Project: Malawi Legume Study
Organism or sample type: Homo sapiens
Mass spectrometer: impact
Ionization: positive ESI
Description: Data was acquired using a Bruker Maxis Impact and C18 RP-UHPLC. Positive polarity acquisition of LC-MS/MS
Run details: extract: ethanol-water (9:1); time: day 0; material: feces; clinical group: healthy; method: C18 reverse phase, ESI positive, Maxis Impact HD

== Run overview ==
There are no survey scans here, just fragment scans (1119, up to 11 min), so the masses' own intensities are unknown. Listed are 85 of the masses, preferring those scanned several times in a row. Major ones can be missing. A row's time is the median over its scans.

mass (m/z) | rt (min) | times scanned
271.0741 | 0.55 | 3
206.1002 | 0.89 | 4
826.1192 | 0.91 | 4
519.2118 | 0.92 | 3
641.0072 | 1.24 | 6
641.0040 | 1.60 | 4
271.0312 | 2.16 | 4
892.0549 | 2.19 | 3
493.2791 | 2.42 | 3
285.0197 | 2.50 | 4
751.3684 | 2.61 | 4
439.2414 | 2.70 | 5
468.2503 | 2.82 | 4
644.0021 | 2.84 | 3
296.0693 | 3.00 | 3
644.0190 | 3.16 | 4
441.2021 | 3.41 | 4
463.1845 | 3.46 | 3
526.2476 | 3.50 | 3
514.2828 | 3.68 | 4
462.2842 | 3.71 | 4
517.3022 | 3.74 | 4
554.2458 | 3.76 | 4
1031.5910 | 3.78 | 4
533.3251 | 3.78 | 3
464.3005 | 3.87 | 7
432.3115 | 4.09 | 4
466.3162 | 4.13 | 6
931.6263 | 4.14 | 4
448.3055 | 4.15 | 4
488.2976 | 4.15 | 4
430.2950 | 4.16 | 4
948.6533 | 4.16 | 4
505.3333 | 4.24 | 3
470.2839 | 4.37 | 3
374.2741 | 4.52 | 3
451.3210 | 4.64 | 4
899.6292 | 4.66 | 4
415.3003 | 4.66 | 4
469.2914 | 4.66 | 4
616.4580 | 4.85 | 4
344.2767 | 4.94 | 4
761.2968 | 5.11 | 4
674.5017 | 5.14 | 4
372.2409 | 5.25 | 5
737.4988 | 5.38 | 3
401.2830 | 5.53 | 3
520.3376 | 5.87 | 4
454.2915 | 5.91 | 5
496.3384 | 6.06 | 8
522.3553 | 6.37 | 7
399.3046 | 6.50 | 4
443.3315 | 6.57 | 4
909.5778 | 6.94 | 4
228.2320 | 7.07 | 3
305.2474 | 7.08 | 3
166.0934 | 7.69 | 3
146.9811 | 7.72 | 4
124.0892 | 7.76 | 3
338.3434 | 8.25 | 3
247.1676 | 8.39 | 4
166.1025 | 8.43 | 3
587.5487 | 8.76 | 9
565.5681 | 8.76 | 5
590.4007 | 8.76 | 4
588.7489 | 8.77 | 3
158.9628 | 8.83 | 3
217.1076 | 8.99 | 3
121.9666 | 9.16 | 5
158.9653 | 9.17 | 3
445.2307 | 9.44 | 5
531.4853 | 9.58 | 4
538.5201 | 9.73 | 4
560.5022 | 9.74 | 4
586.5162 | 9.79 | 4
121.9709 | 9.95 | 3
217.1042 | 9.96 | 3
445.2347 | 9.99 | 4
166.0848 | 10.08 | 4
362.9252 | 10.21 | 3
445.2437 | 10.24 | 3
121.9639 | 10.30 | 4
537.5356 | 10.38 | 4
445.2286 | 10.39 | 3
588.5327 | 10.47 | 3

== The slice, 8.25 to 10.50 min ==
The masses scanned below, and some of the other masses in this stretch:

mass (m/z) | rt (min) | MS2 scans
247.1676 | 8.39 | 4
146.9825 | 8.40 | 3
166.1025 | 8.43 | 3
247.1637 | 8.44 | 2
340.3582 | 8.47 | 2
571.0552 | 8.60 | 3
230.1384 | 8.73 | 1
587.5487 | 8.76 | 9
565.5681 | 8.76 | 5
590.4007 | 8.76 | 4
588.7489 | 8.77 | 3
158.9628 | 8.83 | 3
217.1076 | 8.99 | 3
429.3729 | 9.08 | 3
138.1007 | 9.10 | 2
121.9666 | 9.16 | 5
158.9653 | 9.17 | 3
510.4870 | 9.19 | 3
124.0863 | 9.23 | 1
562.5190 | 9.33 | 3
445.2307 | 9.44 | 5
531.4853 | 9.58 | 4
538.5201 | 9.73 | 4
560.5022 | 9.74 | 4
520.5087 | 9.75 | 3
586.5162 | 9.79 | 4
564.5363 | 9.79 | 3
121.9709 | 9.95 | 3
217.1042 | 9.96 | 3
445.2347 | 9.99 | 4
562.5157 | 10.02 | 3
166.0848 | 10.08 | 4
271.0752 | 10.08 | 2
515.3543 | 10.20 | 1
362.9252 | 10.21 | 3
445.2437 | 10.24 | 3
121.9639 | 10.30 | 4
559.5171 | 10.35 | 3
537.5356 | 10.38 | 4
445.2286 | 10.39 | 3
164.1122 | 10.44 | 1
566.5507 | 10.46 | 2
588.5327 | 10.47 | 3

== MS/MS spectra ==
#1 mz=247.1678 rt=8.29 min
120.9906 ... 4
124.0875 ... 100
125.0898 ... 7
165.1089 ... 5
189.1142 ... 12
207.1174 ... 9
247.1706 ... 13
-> Ion formula probably C16H23O2+. This scan alone may not settle the call.

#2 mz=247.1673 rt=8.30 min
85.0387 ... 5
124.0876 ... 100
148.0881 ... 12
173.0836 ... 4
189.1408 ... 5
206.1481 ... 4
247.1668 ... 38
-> Ion formula probably C12H19N6+. This scan alone may not settle the call.
Peak assignments:
124.0876: C6H10N3+
148.0881: C8H10N3+
173.0836: C9H9N4+
247.1668: C12H19N6+ (precursor)

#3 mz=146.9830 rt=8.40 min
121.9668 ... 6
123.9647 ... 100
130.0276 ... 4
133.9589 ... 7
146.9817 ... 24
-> Likely inorganic or metal-containing ion.

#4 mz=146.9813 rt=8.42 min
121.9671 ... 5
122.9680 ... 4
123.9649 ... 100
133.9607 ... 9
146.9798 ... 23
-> Likely inorganic or metal-containing ion.

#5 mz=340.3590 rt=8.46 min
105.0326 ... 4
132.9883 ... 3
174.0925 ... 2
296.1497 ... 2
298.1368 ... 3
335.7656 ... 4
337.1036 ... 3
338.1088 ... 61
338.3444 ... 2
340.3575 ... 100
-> Ion formula probably C22H46NO+. This scan alone may not settle the call.

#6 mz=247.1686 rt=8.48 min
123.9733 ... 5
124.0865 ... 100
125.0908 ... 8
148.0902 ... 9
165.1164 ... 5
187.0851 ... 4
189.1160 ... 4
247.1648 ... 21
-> Ion formula probably C12H19N6+. This scan alone may not settle the call.
Peak assignments:
124.0865: C6H10N3+
247.1648: C12H19N6+ (precursor)

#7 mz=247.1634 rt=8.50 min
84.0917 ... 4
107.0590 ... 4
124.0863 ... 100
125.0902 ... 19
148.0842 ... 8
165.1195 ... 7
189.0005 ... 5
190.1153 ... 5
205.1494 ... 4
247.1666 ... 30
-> Ion formula probably C11H23N2O4+. This scan alone may not settle the call. Much of the strong signal is not assigned to this ion.

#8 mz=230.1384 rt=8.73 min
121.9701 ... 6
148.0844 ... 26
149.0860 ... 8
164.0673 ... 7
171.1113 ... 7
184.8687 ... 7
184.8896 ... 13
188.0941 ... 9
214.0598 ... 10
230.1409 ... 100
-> Ion formula probably C12H16N5+. This spectrum alone may not be enough to confirm it.

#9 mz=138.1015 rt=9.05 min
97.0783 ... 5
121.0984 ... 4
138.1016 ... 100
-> Ion formula probably C7H12N3+. This scan alone may not settle the call.

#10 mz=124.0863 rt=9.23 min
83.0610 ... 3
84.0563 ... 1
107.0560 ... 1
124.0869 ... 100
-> Composition C6H10N3+; not identified further.
Peak assignments:
83.0610: C4H7N2+
84.0563: C3H6N3+
124.0869: C6H10N3+ (precursor)

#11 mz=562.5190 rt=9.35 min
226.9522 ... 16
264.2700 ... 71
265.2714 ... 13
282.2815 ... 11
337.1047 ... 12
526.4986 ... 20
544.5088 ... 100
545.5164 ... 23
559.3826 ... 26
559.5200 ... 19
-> Cer 18:1;O2/18:2, C36H67NO3, [M+H]+; ceramide by its class-specific fragments.
Peak assignments:
264.2700: C18H34N+
282.2815: C18H36NO+
526.4986: C36H64NO+
544.5088: C36H66NO2+

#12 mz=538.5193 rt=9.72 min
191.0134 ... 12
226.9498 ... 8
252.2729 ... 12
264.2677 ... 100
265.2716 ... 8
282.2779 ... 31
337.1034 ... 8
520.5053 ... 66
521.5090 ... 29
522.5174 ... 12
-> Fragments are those of a ceramide. Mass fits Cer 18:1;O2/16:0, C34H67NO3, as [M+H]+.
Peak assignments:
264.2677: C18H34N+
282.2779: C18H36NO+
520.5053: C34H66NO2+

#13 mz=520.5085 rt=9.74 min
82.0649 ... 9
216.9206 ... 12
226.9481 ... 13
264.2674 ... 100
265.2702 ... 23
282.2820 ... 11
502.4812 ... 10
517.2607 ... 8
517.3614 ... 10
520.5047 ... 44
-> Appears at about the same time as scan 12, and together they fit one molecule, C34H67NO3, as [M+H]+ there and [M+H-H2O]+ here. The ion is then C34H66NO2+.
Peak assignments:
82.0649: C5H8N+
264.2674: C18H34N+
520.5047: C34H66NO2+ (precursor)

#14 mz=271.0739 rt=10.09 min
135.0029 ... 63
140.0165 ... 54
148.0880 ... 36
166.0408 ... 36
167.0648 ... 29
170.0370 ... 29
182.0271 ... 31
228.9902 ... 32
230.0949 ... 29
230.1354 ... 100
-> No confident match or formula.

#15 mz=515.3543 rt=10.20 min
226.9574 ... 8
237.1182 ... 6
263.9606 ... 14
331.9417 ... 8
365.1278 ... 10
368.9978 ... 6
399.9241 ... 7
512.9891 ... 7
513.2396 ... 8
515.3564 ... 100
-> No annotation.

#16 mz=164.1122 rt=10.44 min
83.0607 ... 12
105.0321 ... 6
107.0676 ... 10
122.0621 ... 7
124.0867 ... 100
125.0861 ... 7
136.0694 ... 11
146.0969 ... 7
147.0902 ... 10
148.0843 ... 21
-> No confident match or formula.

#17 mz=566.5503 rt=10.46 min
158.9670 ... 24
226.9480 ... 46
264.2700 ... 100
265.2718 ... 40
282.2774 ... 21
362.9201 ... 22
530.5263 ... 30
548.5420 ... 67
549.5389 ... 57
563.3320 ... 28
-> Fragments are those of a ceramide. Mass fits Cer 18:1;O2/18:0, C36H71NO3, as [M+H]+.
Peak assignments:
264.2700: C18H34N+
282.2774: C18H36NO+
530.5263: C36H68NO+
548.5420: C36H70NO2+

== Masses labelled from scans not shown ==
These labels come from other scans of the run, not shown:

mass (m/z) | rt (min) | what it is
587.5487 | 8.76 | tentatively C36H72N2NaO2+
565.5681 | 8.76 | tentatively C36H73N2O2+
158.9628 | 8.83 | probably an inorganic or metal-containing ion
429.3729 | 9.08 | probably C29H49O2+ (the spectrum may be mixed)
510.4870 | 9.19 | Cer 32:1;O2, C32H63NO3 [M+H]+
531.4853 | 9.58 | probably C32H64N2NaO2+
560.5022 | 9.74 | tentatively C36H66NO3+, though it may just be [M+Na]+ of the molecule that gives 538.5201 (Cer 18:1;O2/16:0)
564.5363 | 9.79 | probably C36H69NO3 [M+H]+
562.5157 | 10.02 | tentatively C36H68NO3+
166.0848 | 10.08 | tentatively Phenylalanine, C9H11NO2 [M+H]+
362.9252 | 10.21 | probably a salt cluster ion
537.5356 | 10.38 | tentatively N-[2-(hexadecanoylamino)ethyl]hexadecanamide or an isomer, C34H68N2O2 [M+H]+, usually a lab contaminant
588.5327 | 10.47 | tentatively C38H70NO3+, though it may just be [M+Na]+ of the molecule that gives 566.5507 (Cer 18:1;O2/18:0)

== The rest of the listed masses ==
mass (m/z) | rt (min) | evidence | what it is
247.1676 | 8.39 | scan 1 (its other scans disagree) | tentatively C16H23O2+
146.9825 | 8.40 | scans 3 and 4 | probably an inorganic or metal-containing ion
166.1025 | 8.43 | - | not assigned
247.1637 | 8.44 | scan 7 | tentatively C11H23N2O4+ (the spectrum may be mixed)
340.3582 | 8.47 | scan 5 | tentatively C22H46NO+
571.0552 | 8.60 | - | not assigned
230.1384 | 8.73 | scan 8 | tentatively C12H16N5+
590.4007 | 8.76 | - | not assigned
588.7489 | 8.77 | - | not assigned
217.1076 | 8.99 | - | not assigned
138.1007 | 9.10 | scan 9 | tentatively C7H12N3+
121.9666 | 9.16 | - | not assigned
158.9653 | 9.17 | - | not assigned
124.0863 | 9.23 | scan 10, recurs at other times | C6H10N3+ (perhaps background, or a peak's tail)
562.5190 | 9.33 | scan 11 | Cer 18:1;O2/18:2, C36H67NO3 [M+H]+
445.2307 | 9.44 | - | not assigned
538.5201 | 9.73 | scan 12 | Cer 18:1;O2/16:0, C34H67NO3 [M+H]+
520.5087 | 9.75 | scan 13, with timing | probably [M+H-H2O]+ of the molecule that gives 538.5201 (Cer 18:1;O2/16:0)
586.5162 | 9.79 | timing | probably [M+Na]+ of the molecule that gives 564.5363 (C36H69NO3)
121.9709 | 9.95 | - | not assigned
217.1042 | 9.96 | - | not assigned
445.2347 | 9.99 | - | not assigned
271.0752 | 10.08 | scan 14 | not assigned
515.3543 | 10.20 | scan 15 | not assigned
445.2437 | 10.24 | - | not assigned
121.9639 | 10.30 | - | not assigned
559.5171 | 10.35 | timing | probably [M+Na]+ of the molecule that gives 537.5356 (tentatively N-[2-(hexadecanoylamino)ethyl]hexadecanamide or an isomer), usually a lab contaminant
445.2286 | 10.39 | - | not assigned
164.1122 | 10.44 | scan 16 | not assigned
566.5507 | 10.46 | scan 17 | Cer 18:1;O2/18:0, C36H71NO3 [M+H]+

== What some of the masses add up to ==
- At 9.73 min, 2 masses probably come from one molecule, Cer 18:1;O2/16:0 (C34H67NO3): 538.5201 [M+H]+ and 520.5087 [M+H-H2O]+.
- At 9.79 min, 2 masses probably come from one molecule, C36H69NO3: 564.5363 [M+H]+ and 586.5162 [M+Na]+.
- At 10.38 min, 2 masses probably come from one molecule, tentatively N-[2-(hexadecanoylamino)ethyl]hexadecanamide or an isomer (C34H68N2O2), usually a lab contaminant: 537.5356 [M+H]+ and 559.5171 [M+Na]+.